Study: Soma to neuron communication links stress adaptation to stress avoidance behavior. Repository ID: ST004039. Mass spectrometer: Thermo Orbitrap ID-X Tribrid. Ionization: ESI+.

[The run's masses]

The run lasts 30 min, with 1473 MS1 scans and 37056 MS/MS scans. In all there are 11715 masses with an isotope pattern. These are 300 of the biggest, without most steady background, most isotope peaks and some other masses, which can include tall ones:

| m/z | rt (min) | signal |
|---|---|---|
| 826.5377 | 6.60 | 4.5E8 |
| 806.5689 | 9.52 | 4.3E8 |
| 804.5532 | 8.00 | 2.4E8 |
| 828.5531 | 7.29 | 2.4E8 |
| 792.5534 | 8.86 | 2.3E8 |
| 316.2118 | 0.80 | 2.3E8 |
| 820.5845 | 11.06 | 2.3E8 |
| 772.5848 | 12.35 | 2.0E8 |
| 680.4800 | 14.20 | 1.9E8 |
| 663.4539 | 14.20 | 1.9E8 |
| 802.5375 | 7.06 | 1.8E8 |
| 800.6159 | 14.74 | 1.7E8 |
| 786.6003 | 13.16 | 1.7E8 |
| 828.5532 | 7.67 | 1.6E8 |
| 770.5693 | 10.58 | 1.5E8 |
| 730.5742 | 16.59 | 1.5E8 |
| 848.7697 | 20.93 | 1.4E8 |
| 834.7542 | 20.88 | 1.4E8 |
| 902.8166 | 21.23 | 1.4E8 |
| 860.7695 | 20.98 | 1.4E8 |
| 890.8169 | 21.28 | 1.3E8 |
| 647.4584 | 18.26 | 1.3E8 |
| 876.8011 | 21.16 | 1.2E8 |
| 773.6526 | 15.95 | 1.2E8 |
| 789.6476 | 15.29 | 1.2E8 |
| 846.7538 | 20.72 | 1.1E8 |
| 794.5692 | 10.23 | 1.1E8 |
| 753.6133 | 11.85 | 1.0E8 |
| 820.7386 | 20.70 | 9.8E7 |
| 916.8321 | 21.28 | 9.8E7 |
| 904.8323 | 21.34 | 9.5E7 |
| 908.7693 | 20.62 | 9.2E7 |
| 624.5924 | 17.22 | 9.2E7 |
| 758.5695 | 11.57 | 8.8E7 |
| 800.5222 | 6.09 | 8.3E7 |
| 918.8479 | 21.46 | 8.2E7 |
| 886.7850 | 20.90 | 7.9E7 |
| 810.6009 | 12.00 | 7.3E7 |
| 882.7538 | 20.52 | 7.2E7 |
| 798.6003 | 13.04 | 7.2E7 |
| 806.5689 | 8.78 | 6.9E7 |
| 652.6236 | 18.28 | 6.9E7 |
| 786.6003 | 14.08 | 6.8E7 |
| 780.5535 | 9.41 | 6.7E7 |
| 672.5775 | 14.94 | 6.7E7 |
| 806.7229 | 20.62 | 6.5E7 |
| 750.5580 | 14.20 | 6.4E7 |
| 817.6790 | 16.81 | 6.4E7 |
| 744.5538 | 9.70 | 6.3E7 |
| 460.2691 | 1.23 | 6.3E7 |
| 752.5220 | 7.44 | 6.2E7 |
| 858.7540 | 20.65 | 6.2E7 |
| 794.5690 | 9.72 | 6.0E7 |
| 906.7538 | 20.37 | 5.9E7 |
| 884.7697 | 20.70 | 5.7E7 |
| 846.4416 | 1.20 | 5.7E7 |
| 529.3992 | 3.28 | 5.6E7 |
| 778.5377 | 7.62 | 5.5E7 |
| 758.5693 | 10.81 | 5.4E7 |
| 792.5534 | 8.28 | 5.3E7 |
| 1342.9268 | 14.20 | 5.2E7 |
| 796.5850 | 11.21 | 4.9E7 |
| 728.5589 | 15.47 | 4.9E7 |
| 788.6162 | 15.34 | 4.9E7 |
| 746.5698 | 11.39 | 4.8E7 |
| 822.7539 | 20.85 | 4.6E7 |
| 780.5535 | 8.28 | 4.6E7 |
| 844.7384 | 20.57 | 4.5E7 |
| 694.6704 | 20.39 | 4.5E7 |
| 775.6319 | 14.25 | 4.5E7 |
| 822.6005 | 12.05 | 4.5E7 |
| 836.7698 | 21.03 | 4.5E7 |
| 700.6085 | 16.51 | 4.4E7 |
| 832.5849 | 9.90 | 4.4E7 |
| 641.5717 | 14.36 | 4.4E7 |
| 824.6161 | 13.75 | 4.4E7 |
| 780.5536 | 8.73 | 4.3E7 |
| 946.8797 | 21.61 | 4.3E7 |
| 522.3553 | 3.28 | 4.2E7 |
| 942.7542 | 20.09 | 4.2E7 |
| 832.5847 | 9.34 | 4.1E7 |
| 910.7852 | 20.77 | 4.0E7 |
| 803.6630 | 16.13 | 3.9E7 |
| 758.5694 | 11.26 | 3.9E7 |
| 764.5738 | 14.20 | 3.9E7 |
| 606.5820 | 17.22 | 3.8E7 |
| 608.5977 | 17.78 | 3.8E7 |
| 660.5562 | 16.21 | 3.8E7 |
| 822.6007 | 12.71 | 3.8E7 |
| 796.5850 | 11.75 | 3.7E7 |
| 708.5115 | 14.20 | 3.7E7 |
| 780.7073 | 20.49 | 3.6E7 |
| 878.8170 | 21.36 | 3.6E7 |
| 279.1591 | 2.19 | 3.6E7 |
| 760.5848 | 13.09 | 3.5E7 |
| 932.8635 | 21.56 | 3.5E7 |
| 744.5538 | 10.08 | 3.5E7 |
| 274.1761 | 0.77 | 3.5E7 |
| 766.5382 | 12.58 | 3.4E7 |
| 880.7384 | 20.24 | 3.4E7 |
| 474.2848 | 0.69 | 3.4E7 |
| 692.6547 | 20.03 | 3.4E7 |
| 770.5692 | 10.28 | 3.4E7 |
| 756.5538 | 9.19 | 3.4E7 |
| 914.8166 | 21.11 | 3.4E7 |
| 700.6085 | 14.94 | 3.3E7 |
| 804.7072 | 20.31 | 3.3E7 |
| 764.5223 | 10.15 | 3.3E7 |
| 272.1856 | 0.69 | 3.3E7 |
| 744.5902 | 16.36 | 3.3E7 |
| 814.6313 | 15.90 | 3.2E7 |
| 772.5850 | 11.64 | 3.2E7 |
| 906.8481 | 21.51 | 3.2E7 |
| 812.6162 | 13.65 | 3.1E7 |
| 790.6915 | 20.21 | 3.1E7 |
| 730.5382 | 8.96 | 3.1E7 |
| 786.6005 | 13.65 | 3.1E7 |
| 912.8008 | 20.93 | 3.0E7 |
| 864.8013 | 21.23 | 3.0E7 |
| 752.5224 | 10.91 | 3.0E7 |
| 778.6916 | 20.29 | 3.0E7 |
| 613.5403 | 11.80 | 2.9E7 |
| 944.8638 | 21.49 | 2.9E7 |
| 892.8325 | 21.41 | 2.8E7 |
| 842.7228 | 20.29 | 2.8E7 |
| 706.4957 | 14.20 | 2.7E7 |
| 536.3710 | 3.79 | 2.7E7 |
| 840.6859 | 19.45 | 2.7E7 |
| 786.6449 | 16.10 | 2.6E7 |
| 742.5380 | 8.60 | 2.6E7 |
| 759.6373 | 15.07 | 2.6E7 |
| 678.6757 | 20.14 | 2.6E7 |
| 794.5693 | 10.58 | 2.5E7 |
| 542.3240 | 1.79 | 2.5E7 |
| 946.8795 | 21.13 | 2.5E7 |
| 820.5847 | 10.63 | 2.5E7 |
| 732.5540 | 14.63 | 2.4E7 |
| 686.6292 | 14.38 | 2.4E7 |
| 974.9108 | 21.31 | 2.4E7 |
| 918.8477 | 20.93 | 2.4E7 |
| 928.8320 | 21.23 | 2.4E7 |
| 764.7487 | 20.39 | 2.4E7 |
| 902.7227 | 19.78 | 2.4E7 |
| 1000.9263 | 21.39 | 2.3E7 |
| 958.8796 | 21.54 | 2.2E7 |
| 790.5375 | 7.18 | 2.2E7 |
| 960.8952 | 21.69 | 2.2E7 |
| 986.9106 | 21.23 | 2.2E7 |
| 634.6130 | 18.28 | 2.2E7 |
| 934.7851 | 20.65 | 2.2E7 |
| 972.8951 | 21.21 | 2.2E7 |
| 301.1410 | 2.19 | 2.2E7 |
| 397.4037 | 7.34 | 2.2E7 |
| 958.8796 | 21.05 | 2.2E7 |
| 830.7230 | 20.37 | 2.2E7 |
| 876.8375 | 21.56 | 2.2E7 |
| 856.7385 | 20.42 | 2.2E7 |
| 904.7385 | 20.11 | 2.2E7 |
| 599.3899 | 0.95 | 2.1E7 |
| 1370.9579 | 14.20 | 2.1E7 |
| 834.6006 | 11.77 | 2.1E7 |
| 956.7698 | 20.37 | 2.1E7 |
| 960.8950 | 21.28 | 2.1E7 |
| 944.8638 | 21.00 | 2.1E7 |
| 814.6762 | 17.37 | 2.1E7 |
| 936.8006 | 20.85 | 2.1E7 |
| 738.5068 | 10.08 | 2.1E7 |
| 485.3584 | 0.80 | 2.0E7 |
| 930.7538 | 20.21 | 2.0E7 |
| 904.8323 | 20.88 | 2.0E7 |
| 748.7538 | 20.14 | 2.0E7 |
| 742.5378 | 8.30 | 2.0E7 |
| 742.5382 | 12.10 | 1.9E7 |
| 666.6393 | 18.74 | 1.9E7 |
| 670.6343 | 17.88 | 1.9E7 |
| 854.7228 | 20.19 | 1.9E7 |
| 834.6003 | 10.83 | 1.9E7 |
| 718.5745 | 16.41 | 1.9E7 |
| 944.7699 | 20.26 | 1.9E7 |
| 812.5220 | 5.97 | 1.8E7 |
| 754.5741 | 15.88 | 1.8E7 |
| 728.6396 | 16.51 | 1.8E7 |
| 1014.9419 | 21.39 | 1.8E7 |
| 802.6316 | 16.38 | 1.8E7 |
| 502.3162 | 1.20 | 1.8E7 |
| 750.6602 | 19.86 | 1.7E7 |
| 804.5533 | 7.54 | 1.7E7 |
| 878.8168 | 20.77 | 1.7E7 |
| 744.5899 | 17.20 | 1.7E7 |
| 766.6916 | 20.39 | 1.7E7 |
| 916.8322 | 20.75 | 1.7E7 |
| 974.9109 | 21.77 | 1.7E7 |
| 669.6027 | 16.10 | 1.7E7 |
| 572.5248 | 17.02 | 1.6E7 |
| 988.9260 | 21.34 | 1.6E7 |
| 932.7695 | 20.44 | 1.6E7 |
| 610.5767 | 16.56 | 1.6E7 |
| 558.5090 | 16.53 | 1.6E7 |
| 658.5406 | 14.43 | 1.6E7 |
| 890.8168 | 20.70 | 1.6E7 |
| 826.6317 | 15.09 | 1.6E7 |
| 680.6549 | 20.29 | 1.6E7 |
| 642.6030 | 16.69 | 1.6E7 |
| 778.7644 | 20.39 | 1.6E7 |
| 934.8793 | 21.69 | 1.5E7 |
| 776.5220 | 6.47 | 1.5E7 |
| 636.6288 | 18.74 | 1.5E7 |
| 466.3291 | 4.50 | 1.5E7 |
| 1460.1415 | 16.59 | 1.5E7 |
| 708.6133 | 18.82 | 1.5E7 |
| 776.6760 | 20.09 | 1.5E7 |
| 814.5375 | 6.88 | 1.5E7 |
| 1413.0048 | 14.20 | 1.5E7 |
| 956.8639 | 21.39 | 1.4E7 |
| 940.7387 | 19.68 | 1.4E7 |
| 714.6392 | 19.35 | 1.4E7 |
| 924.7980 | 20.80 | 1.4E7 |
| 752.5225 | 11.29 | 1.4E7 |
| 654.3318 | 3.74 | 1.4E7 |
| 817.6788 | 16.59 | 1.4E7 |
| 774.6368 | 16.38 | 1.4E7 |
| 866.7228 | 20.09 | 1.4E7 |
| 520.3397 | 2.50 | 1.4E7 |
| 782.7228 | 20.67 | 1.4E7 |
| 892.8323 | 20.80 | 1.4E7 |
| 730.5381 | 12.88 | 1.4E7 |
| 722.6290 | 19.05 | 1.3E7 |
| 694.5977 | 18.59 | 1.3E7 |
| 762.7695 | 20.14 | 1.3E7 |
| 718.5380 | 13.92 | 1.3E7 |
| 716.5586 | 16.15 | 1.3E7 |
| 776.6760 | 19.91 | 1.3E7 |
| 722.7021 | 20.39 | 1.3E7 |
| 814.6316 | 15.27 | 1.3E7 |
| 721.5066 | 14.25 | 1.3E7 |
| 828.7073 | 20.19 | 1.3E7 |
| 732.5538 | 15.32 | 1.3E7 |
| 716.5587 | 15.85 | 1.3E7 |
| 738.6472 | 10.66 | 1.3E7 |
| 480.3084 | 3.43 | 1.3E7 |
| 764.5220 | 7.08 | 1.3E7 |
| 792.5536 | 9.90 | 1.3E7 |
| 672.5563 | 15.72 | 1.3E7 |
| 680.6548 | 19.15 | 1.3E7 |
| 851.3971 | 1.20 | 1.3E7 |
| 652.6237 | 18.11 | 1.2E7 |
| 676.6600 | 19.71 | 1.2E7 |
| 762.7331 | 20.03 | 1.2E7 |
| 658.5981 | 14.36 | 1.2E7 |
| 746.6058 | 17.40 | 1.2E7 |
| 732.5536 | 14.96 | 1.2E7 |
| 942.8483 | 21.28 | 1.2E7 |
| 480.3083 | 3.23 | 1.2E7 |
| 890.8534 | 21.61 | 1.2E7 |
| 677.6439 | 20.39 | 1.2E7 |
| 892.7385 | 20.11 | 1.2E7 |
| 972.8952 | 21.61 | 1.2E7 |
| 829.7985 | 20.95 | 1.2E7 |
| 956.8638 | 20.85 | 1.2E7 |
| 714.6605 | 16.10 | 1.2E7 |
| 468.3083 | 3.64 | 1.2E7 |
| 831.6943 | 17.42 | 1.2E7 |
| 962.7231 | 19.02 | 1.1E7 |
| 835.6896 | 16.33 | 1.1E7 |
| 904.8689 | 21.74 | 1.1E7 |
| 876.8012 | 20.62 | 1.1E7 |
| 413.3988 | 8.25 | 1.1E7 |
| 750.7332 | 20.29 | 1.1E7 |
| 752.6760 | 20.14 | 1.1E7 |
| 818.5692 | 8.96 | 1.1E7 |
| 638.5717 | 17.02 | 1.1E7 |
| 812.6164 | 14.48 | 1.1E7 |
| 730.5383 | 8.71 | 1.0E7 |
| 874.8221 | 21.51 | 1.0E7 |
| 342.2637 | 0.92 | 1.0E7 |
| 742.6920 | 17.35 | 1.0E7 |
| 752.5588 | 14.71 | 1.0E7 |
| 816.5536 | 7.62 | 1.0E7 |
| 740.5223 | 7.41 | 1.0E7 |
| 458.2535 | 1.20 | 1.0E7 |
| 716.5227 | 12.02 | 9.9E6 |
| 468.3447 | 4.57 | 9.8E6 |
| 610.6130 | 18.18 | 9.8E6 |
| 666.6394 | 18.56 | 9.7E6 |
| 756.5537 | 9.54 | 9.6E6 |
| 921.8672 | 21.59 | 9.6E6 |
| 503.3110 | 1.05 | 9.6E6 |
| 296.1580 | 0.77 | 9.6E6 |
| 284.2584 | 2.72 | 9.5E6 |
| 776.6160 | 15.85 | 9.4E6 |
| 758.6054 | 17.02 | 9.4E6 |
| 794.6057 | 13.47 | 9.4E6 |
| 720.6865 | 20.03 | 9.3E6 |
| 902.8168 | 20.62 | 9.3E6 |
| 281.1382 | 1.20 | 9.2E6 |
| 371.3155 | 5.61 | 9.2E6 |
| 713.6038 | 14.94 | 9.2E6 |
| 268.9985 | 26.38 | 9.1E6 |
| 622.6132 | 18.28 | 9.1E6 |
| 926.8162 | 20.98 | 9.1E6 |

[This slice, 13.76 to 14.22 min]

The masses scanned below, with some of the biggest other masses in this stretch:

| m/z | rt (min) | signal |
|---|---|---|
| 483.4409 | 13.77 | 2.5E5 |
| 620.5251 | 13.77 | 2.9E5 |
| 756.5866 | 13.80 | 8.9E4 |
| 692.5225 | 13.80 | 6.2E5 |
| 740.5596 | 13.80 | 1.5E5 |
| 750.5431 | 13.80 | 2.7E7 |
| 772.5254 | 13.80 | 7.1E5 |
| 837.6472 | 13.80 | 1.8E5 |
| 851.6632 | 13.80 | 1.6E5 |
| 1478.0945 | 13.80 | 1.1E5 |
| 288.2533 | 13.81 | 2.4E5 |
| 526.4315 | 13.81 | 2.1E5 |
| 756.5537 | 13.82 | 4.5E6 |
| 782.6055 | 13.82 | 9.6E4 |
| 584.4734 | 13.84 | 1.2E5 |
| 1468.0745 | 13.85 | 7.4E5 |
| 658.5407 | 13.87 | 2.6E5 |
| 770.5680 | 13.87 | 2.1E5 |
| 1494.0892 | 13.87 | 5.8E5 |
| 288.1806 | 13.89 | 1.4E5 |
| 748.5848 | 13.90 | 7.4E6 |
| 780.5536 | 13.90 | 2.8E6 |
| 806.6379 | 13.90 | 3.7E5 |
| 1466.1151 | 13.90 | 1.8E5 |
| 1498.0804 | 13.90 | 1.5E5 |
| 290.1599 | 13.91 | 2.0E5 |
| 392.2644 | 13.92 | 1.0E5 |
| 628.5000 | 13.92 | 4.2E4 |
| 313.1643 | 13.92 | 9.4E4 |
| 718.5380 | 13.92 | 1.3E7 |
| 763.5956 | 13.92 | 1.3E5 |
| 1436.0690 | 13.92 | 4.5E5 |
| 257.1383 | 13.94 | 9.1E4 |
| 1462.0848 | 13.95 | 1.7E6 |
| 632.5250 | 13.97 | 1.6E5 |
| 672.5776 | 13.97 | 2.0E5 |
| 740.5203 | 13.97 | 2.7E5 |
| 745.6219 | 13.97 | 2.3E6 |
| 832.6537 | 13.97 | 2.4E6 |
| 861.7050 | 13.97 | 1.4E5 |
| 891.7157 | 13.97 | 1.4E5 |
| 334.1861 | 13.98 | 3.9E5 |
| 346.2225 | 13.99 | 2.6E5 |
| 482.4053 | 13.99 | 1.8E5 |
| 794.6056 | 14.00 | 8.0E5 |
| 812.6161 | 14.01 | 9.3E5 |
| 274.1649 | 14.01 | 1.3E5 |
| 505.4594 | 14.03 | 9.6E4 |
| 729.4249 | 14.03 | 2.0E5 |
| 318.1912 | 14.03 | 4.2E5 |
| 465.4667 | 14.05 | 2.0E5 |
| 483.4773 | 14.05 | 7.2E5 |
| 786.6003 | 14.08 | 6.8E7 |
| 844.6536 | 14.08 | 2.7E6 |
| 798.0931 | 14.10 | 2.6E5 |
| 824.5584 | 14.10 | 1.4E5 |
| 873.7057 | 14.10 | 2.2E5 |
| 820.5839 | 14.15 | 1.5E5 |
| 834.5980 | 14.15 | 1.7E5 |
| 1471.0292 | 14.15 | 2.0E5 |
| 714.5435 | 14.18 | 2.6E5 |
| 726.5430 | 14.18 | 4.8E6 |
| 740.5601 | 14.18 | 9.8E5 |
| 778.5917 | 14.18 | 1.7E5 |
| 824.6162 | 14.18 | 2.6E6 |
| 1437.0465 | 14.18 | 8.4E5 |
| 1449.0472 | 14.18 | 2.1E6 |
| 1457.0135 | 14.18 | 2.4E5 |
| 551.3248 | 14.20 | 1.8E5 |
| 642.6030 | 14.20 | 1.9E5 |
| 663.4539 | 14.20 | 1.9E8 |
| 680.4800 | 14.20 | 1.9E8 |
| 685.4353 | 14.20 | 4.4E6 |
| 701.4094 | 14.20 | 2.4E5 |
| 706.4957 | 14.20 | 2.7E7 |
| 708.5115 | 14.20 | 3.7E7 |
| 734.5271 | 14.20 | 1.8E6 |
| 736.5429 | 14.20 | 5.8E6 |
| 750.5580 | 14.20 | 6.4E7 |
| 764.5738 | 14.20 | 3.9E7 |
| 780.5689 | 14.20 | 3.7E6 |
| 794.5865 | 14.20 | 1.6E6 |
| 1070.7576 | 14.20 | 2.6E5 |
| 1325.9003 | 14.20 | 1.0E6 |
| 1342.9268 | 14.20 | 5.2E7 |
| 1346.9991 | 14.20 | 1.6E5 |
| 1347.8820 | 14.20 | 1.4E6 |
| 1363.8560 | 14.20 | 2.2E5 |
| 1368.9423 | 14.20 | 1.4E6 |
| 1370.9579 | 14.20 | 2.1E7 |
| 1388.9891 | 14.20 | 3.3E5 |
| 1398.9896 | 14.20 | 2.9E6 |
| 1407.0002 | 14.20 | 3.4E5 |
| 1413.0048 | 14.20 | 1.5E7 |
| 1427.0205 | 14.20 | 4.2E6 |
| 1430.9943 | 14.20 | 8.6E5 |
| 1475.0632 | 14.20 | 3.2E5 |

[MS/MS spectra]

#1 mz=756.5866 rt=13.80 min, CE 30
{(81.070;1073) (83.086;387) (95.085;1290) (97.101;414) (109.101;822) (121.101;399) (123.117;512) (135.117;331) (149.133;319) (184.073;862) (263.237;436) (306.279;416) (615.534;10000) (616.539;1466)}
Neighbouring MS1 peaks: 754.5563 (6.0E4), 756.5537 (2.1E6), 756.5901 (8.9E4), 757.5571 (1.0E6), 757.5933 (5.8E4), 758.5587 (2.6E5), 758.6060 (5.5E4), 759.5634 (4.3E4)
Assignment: Fragments with one fitting formula: 123.117 C9H15+, 109.101 C8H13+, 95.085 C7H11+, 81.070 C6H9+. The spectrum may be mixed.

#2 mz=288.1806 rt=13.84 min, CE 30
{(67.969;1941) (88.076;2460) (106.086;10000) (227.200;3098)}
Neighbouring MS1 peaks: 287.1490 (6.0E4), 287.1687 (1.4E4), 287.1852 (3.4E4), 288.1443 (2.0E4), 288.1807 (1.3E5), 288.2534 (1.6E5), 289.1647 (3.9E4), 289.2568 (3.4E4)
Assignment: Composition C14H26NO5+; not identified further. A better scan would help confirm this. The spectrum may be mixed.
Peak assignments:
- 106.086 C4H12NO2+ (C10H14O3 lost)
- 88.076 C4H10NO+

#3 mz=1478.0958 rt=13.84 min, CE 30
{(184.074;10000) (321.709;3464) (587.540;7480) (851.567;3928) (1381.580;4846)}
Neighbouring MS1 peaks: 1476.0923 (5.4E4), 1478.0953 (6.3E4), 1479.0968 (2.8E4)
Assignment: Ion formula probably C82H156N2NaO14P2+. Another ion of the same compound would help confirm this. Some main peaks are unassigned, so the spectrum may be mixed.

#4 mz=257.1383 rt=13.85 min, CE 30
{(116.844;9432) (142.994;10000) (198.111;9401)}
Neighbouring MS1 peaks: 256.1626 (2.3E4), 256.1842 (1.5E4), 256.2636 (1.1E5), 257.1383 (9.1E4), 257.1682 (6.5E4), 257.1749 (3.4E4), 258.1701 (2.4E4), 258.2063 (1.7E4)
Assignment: Ion formula probably C13H21O5+. Another ion of the same compound would help confirm this. The spectrum may be mixed.

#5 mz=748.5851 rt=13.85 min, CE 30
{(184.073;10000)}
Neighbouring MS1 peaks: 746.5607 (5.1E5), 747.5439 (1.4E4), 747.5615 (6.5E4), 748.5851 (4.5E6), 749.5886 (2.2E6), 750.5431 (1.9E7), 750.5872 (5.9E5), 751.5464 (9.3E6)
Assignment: Lipid PC 33:0 (C41H82NO8P, [M+H]+); chains and positions are not fixed.
Peak assignments:
- 184.073 C5H15NO4P+

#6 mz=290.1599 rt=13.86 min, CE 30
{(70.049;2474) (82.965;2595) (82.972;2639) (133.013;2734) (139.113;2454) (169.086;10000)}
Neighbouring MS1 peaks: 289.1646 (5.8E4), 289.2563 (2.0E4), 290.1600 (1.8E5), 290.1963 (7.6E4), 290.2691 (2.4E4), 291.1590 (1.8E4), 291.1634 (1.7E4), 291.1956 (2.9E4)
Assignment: Likely formula C13H20O6 ([M+NH4]+, ion C13H24NO6+). A better scan would help confirm this.
Peak assignments:
- 169.086 C9H13O3+ (C4H11NO3 lost)
- 133.013 C4H5O5+ (C9H19NO lost)

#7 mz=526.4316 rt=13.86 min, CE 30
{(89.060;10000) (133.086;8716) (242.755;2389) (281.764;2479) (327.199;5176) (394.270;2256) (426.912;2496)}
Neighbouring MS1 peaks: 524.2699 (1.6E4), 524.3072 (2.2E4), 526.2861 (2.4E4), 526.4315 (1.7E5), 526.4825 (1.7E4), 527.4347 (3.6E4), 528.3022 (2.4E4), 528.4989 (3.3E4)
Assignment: Likely formula C27H56O8 ([M+NH4]+, ion C27H60NO8+). A better scan would help confirm this.
Candidates for C27H56O8 [M+NH4]+, with the chance of each:
- CCCCCCCCCCCCCOCCOCCOCCOCCOCCOCCOCCO 0.21
- CCCCCCCCCCCC(C)OCCOCCOCCOCCOCCOCCOCCO (in silico) 0.05
- none of these 0.74

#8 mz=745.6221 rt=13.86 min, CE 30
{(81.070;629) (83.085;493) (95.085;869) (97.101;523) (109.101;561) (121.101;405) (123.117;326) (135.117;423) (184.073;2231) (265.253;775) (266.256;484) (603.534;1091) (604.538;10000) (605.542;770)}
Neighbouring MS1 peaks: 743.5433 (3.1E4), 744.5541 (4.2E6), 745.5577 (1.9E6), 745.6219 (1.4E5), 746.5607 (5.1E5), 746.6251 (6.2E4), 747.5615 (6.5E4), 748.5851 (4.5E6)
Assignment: Ion formula probably C42H86N2O6P+. The spectrum may be mixed.

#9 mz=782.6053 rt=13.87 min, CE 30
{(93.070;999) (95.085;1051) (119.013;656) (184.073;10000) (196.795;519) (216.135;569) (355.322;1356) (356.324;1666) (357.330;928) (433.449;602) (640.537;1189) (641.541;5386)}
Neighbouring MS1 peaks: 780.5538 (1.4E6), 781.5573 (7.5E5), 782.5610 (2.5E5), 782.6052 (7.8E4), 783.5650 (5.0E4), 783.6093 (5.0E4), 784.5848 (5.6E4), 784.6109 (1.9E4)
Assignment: Fragments with one fitting formula: 95.085 C7H11+, 93.070 C7H9+. The spectrum may be mixed.

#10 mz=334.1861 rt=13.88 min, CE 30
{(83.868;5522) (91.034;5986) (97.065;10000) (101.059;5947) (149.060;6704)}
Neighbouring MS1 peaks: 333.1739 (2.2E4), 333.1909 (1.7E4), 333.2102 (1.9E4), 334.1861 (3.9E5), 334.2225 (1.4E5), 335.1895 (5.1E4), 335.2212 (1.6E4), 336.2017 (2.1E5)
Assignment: Ion formula probably C15H28NO7+. A better scan would help confirm this.
Peak assignments:
- 149.060 C9H9O2+
- 101.059 C5H9O2+
- 97.065 C6H9O+

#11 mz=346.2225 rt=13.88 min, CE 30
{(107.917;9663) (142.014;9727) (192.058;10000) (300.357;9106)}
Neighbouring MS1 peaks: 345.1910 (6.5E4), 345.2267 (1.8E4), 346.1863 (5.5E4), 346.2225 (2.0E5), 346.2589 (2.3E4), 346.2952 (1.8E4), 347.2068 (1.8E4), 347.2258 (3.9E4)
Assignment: Ion formula probably C17H32NO6+. A better scan would help confirm this. Some main peaks are unassigned, so the spectrum may be mixed.

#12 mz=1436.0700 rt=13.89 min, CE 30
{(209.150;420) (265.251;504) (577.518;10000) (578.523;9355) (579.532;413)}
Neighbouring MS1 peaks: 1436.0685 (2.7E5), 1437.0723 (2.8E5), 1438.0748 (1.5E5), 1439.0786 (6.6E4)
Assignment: Ion formula probably C78H153N2O16P2+. Another ion of the same compound would help confirm this. Some main peaks are unassigned, so the spectrum may be mixed.

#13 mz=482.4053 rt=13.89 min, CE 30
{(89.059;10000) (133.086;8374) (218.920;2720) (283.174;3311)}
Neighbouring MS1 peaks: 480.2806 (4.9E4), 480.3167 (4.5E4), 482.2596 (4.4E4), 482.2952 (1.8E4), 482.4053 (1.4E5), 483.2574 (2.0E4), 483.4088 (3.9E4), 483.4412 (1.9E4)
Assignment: Likely formula C25H52O7 ([M+NH4]+, ion C25H56NO7+). Likely class: Organooxygen compounds. A better scan would help confirm this.
Candidates for C25H52O7 [M+NH4]+, with the chance of each:
- CCCCCCCCCCCCCOCCOCCOCCOCCOCCOCCO 0.25
- CCCCCCCCCCCC(C)OCCOCCOCCOCCOCCOCCO (in silico) 0.05
- none of these 0.70
Peak assignments:
- 283.174 C12H27O7+ (C13H29N lost)

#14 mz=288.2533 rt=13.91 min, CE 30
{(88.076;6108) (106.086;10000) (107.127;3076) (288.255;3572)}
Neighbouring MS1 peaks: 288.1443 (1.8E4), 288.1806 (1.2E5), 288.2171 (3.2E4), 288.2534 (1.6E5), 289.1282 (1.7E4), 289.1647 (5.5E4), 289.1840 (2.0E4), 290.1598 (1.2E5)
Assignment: Likely formula C16H33NO3 ([M+H]+, ion C16H34NO3+). The spectrum may be mixed.
Candidates for C16H33NO3 [M+H]+, with the chance of each:
- Lauryl diethanolamide, CCCCCCCCCCCC(=O)N(CCO)CCO 0.32
- none of these 0.68
Peak assignments:
- 288.255 C16H34NO3+ (precursor)
- 106.086 C4H12NO2+ (C12H22O lost)
- 88.076 C4H10NO+

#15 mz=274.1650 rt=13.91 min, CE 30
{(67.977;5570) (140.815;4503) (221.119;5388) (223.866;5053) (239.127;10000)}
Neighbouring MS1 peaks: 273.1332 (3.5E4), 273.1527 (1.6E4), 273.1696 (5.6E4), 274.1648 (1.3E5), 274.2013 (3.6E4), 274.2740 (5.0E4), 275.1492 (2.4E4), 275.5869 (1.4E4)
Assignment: Composition C13H24NO5+; not identified further. A better scan would help confirm this.

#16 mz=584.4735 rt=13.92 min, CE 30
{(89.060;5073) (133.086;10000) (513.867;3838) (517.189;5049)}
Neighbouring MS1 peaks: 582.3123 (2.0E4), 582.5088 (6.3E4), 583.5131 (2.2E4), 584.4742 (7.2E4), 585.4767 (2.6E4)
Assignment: Likely formula C30H62O9 ([M+NH4]+, ion C30H66NO9+).
Candidates for C30H62O9 [M+NH4]+, with the chance of each:
- CCCCCCCCCCCCCCOCCOCCOCCOCCOCCOCCOCCOCCO 0.34
- CCCCCCCOCCOCCOCCOCCOCCOCCOCCOCCOCCCCCCC 0.03
- CCCCCCCCOCCOCCOCCOCCOCCOCCOCCOCCOCCCCCC 0.03
- none of these 0.60
Peak assignments:
- 133.086 C6H13O3+
- 89.060 C4H9O2+

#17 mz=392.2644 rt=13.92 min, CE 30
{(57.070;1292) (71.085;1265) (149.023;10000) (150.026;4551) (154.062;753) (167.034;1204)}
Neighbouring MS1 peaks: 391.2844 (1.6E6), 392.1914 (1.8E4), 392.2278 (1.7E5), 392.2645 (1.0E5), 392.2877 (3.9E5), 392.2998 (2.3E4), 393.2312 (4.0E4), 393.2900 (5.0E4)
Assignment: Ion formula probably C19H38NO7+. The call may need more than this one scan. The spectrum may be mixed.
Peak assignments:
- 167.034 C8H7O4+
- 149.023 C8H5O3+
- 71.085 C5H11+
- 57.070 C4H9+

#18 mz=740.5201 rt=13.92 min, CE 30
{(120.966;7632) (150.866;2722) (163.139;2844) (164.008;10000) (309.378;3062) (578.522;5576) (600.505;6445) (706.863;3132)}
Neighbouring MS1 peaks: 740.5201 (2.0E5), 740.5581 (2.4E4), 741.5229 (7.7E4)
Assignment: Composition C39H76NNaO8P+; not identified further. A better scan would help confirm this.

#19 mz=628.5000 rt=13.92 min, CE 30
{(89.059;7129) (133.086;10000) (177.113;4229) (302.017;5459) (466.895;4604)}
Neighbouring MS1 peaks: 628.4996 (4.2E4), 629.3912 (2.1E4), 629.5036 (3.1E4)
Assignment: Ion formula probably C32H70NO10+.
Candidates for C32H66O10 [M+NH4]+, with the chance of each:
- CCCCCCCCCCCCCCOCCOCCOCCOCCOCCOCCOCCOCCOCCO 0.27
- CCCCCCCCOCCOCCOCCOCCOCCOCCOCCOCCOCCOCCCCCC 0.04
- none of these 0.69
Peak assignments:
- 177.113 C8H17O4+
- 133.086 C6H13O3+
- 89.059 C4H9O2+

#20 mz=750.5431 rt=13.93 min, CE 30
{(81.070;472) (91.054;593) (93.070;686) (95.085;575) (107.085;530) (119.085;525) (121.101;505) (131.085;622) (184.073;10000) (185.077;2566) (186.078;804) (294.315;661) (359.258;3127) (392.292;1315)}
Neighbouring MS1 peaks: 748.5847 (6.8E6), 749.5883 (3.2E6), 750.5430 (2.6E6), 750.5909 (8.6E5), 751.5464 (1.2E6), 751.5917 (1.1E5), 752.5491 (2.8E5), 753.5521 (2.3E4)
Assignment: Ion formula probably C43H77NO7P+. Likely class: Glycerophospholipids.
Peak assignments:
- 392.292 C20H43NO4P+
- 359.258 C23H35O3+
- 294.315 C20H40N+
- 184.073 C5H15NO4P+
- 131.085 C10H11+
- 121.101 C9H13+
- 119.085 C9H11+
- 107.085 C8H11+
- 95.085 C7H11+
- 93.070 C7H9+
- 91.054 C7H7+
- 81.070 C6H9+

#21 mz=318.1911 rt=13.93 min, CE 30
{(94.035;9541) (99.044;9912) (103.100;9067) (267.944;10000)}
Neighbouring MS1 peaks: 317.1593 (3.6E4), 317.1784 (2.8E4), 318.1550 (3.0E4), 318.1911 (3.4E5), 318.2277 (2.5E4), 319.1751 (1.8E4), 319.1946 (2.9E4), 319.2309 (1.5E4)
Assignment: Ion formula probably C15H28NO6+. A better scan would help confirm this. Some main peaks are unassigned, so the spectrum may be mixed.

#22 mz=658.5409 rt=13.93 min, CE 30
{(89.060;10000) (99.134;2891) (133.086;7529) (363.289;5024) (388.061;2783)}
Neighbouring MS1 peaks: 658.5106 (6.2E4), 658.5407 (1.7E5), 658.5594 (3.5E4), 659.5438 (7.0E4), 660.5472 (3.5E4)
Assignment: Likely formula C41H68O5 ([M+NH4]+, ion C41H72NO5+).
Peak assignments:
- 363.289 C23H39O3+

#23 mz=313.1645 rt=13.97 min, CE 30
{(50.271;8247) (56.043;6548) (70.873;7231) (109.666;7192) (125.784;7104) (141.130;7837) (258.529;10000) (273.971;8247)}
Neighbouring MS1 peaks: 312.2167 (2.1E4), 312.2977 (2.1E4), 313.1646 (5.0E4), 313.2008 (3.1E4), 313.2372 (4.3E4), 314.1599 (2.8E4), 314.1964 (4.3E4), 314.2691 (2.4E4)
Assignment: Ion formula probably C16H25O6+. Another ion of the same compound would help confirm this. Some main peaks are unassigned, so the spectrum may be mixed. The spectrum may be mixed.

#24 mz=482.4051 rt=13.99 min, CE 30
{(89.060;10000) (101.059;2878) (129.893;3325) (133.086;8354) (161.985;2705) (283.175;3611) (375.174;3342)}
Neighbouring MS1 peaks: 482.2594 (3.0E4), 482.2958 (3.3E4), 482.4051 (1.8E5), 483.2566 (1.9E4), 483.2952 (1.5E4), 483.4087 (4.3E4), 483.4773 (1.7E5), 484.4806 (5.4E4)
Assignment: Likely formula C25H52O7 ([M+NH4]+, ion C25H56NO7+). Likely class: Organooxygen compounds.
Peak assignments:
- 283.175 C12H27O7+ (C13H29N lost)
- 101.059 C5H9O2+

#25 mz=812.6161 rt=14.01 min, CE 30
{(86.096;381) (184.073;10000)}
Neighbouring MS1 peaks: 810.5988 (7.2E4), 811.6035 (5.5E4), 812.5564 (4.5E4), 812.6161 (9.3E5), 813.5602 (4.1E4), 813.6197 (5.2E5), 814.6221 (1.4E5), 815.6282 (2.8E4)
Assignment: [M+H]+ of PC 38:3, C46H86NO8P (rule-based lipid annotation). Sum composition; the individual chains are not resolved.
Peak assignments:
- 184.073 C5H15NO4P+

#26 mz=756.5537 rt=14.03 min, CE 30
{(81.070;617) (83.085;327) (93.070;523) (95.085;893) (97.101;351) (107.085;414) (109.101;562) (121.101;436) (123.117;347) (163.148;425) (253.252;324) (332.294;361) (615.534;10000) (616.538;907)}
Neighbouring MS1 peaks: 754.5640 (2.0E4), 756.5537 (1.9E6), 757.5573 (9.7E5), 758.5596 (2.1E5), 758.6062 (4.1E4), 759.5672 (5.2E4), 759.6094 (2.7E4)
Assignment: phosphatidylethanolamine; PE 37:3; C42H78NO8P; [M+H]+.
Peak assignments:
- 615.534 C40H71O4+ (C2H8NO4P lost)
- 163.148 C12H19+
- 121.101 C9H13+
- 109.101 C8H13+
- 107.085 C8H11+
- 95.085 C7H11+
- 93.070 C7H9+
- 81.070 C6H9+

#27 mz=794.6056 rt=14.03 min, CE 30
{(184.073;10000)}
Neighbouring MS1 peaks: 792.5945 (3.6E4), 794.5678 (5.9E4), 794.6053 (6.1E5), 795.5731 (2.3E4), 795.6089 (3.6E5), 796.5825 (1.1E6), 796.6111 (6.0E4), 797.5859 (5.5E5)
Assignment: Likely formula C46H84NO7P ([M+H]+, ion C46H85NO7P+). Likely class: Glycerophospholipids.
Peak assignments:
- 184.073 C5H15NO4P+

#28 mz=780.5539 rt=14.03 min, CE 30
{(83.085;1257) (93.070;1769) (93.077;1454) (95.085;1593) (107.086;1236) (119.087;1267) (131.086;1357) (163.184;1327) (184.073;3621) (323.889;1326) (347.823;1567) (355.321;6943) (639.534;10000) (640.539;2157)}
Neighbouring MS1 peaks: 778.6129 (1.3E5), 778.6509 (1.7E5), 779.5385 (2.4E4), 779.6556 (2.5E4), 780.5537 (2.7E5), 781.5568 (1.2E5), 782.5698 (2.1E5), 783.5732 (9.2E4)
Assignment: Composition C44H79NO8P+; not identified further. Likely class: Glycerophospholipids.
Peak assignments:
- 639.534 C42H71O4+ (C2H8NO4P lost)
- 355.321 C22H43O3+
- 184.073 C5H15NO4P+
- 131.086 C10H11+
- 107.086 C8H11+
- 95.085 C7H11+
- 93.070 C7H9+
- 83.085 C6H11+

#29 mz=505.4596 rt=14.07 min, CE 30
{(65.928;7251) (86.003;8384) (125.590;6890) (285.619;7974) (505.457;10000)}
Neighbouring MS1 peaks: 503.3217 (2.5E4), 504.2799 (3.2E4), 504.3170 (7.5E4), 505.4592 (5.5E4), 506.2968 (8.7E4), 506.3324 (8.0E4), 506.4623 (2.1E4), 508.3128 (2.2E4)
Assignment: Ion formula probably C31H62NaO3+. Another ion of the same compound would help confirm this. Some main peaks are unassigned, so the spectrum may be mixed.

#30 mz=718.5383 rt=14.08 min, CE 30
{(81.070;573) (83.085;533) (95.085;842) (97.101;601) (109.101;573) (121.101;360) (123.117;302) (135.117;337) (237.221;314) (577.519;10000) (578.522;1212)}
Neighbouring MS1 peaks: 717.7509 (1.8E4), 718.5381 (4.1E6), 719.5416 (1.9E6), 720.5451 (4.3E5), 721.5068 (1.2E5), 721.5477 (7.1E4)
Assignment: [M+H]+ of PE 34:1, C39H76NO8P (rule-based lipid annotation). Sum composition; the individual chains are not resolved.
Peak assignments:
- 577.519 C37H69O4+ (C2H8NO4P lost)
- 109.101 C8H13+
- 97.101 C7H13+
- 95.085 C7H11+
- 83.085 C6H11+
- 81.070 C6H9+

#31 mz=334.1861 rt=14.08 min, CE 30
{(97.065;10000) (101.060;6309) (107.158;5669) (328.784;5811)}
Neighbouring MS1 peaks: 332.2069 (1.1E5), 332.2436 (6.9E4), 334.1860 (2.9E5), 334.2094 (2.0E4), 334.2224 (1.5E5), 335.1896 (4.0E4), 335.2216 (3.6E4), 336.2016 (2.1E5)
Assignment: Ion formula probably C15H28NO7+. A better scan would help confirm this.
Peak assignments:
- 101.060 C5H9O2+
- 97.065 C6H9O+

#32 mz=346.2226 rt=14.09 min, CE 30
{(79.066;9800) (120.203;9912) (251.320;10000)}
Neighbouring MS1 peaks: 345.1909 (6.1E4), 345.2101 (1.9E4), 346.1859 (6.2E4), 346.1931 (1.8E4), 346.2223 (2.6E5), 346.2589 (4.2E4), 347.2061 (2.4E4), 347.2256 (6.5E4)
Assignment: Ion formula probably C17H32NO6+. A better scan would help confirm this. Some main peaks are unassigned, so the spectrum may be mixed.

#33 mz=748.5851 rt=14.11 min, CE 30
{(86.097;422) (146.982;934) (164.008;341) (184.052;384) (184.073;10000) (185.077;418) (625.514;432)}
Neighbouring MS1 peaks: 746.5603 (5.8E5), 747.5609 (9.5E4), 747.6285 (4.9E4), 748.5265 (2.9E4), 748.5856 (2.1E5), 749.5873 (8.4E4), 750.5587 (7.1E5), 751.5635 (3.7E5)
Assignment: Likely formula C41H82NO8P ([M+H]+, ion C41H83NO8P+). Likely class: Glycerophospholipids.
Peak assignments:
- 625.514 C34H74O7P+ (C7H9NO lost)
- 184.073 C5H15NO4P+
- 86.097 C5H12N+

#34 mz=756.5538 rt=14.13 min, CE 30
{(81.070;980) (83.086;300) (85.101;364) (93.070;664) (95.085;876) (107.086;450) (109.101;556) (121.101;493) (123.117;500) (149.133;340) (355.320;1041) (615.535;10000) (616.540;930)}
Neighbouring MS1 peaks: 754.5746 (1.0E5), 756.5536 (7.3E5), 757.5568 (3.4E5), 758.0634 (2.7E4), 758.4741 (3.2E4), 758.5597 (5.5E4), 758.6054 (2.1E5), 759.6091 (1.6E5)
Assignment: Fragments are those of a phosphatidylethanolamine. Mass fits PE 37:3, C42H78NO8P, as [M+H]+.
Peak assignments:
- 615.535 C40H71O4+ (C2H8NO4P lost)
- 355.320 C22H43O3+
- 123.117 C9H15+
- 121.101 C9H13+
- 109.101 C8H13+
- 107.086 C8H11+
- 95.085 C7H11+
- 93.070 C7H9+
- 81.070 C6H9+

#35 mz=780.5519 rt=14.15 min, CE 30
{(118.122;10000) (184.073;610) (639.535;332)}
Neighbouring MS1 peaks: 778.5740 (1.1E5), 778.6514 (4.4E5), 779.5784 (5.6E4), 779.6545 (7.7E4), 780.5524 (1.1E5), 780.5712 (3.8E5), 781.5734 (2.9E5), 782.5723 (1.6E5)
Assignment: Lipid PC 34:2 (C42H80NO8P, [M+Na]+); chains and positions are not fixed. Another ion of the same compound would help confirm this.
Peak assignments:
- 118.122 C6H16NO+

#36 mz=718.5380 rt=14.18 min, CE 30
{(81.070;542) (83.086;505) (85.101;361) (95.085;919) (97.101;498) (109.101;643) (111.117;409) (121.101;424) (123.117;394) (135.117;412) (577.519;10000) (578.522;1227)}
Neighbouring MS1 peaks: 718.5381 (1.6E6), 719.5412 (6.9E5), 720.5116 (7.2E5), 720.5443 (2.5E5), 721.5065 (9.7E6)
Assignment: phosphatidylethanolamine; PE 34:1; C39H76NO8P; [M+H]+. Sum composition; the individual chains are not resolved.
Peak assignments:
- 577.519 C37H69O4+ (C2H8NO4P lost)
- 135.117 C10H15+
- 121.101 C9H13+
- 111.117 C8H15+
- 109.101 C8H13+
- 97.101 C7H13+
- 95.085 C7H11+
- 83.086 C6H11+
- 81.070 C6H9+

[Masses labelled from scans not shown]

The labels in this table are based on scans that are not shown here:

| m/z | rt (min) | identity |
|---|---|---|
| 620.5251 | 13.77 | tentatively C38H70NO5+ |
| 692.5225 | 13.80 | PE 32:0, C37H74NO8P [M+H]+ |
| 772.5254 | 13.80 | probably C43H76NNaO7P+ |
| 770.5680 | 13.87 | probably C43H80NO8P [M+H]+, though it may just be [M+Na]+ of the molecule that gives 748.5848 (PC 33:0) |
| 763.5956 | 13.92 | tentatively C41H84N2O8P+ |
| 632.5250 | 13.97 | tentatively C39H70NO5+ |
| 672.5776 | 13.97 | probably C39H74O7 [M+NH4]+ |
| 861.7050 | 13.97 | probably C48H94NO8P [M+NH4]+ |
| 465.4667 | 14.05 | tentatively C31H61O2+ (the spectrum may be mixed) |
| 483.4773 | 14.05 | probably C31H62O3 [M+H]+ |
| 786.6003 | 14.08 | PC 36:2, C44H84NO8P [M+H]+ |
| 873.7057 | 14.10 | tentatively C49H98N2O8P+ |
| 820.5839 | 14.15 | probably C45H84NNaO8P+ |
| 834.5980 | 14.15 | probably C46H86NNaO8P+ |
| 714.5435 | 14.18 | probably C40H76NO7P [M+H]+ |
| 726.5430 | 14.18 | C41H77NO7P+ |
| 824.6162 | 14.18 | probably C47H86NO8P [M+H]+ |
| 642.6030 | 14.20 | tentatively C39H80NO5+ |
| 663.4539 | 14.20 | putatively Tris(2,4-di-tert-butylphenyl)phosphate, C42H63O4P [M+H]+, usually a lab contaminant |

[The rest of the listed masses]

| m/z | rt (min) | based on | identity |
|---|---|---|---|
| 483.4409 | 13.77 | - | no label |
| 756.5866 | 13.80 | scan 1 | no label |
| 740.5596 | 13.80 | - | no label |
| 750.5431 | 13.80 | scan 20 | tentatively C43H77NO7P+ |
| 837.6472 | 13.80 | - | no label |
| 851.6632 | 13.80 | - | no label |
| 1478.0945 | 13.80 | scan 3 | tentatively C82H156N2NaO14P2+ (the spectrum may be mixed) |
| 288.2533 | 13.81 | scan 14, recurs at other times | probably C16H33NO3 [M+H]+ (the spectrum may be mixed) (perhaps background, or a peak's tail) |
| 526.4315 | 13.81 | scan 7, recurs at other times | probably C27H56O8 [M+NH4]+ (perhaps background, or a peak's tail) |
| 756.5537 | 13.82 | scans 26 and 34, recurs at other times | PE 37:3, C42H78NO8P [M+H]+ (perhaps background, or a peak's tail) |
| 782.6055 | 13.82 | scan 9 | no label |
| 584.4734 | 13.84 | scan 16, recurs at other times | probably C30H62O9 [M+NH4]+ (perhaps background, or a peak's tail) |
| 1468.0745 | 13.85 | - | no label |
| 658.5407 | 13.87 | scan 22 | probably C41H68O5 [M+NH4]+ |
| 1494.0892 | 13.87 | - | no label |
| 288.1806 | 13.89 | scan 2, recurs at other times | probably C14H26NO5+ (the spectrum may be mixed) (perhaps background, or a peak's tail) |
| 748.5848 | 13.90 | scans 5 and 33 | PC 33:0, C41H82NO8P [M+H]+ |
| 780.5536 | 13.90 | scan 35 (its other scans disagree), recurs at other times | likely PC 34:2, C42H80NO8P [M+Na]+ (perhaps background, or a peak's tail) |
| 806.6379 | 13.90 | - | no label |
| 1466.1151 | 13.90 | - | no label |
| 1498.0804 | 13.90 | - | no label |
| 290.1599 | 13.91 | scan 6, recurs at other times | probably C13H20O6 [M+NH4]+ (perhaps background, or a peak's tail) |
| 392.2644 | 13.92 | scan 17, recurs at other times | tentatively C19H38NO7+ (the spectrum may be mixed) (perhaps background, or a peak's tail) |
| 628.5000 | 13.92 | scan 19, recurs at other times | tentatively C32H70NO10+ (perhaps background, or a peak's tail) |
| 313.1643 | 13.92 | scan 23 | tentatively C16H25O6+ (the spectrum may be mixed) |
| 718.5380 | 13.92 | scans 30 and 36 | PE 34:1, C39H76NO8P [M+H]+ |
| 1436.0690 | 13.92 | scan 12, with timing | probably [2M+H]+ of the molecule that gives 718.5380 (PE 34:1) |
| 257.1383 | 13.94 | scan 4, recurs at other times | tentatively C13H21O5+ (the spectrum may be mixed) (perhaps background, or a peak's tail) |
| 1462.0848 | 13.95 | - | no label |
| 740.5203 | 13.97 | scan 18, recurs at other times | probably C39H76NNaO8P+ (perhaps background, or a peak's tail) |
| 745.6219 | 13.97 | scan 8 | tentatively C42H86N2O6P+ (the spectrum may be mixed) |
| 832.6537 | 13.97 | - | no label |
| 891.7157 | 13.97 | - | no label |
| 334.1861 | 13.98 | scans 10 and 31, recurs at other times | tentatively C15H28NO7+ (perhaps background, or a peak's tail) |
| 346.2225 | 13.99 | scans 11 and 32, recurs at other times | tentatively C17H32NO6+ (the spectrum may be mixed) (perhaps background, or a peak's tail) |
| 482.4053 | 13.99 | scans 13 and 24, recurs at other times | probably C25H52O7 [M+NH4]+ (perhaps background, or a peak's tail) |
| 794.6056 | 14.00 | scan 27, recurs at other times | probably C46H84NO7P [M+H]+ (perhaps background, or a peak's tail) |
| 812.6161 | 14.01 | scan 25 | PC 38:3, C46H86NO8P [M+H]+ |
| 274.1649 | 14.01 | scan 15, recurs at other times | probably C13H24NO5+ (perhaps background, or a peak's tail) |
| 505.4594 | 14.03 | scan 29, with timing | probably [M+Na]+ of the molecule that gives 483.4773 (C31H62O3) |
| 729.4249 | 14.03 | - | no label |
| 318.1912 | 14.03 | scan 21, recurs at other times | tentatively C15H28NO6+ (the spectrum may be mixed) (perhaps background, or a peak's tail) |
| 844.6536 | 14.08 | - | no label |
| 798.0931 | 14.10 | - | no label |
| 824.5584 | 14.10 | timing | probably [M+K]+ of the molecule that gives 786.6003 (PC 36:2) |
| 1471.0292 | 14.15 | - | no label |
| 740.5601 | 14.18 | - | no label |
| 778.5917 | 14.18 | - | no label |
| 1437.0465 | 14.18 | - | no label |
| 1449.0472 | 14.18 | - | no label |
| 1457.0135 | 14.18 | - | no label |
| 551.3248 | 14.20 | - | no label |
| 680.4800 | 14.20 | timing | probably [M+NH4]+ of the molecule that gives 663.4539 (putatively Tris(2,4-di-tert-butylphenyl)phosphate), usually a lab contaminant |
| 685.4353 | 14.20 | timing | probably [M+Na]+ of the molecule that gives 663.4539 (putatively Tris(2,4-di-tert-butylphenyl)phosphate), usually a lab contaminant |
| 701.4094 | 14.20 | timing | probably [M+K]+ of the molecule that gives 663.4539 (putatively Tris(2,4-di-tert-butylphenyl)phosphate), usually a lab contaminant |
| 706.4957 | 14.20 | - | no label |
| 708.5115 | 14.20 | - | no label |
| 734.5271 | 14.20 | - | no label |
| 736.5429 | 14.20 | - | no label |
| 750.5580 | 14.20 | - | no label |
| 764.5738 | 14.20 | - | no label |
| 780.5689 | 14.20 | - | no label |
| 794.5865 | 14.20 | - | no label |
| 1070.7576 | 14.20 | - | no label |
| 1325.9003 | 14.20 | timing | probably [2M+H]+ of the molecule that gives 663.4539 (putatively Tris(2,4-di-tert-butylphenyl)phosphate), usually a lab contaminant |
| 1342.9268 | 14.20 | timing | probably [2M+NH4]+ of the molecule that gives 663.4539 (putatively Tris(2,4-di-tert-butylphenyl)phosphate), usually a lab contaminant |
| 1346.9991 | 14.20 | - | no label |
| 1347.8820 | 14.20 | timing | probably [2M+Na]+ of the molecule that gives 663.4539 (putatively Tris(2,4-di-tert-butylphenyl)phosphate), usually a lab contaminant |
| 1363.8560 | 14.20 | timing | probably [2M+K]+ of the molecule that gives 663.4539 (putatively Tris(2,4-di-tert-butylphenyl)phosphate), usually a lab contaminant |
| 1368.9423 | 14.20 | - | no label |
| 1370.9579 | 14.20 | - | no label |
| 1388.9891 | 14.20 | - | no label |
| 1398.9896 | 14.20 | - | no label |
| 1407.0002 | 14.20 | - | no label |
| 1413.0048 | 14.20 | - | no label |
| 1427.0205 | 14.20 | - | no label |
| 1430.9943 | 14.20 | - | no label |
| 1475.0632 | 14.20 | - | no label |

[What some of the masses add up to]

- At 13.92 min, 2 masses probably come from one molecule, PE 34:1 (C39H76NO8P): 718.5380 [M+H]+ and 1436.0690 [2M+H]+.
- At 14.05 min, 2 masses probably come from one molecule, C31H62O3: 483.4773 [M+H]+ and 505.4594 [M+Na]+.
- At 14.08 min, 2 masses probably come from one molecule, PC 36:2 (C44H84NO8P): 786.6003 [M+H]+ and 824.5584 [M+K]+.
- At 14.20 min, 8 masses probably come from one molecule, putatively Tris(2,4-di-tert-butylphenyl)phosphate (C42H63O4P), usually a lab contaminant: 663.4539 [M+H]+, 685.4353 [M+Na]+, 680.4800 [M+NH4]+, 701.4094 [M+K]+, 1325.9003 [2M+H]+, 1347.8820 [2M+Na]+, 1342.9268 [2M+NH4]+ and 1363.8560 [2M+K]+.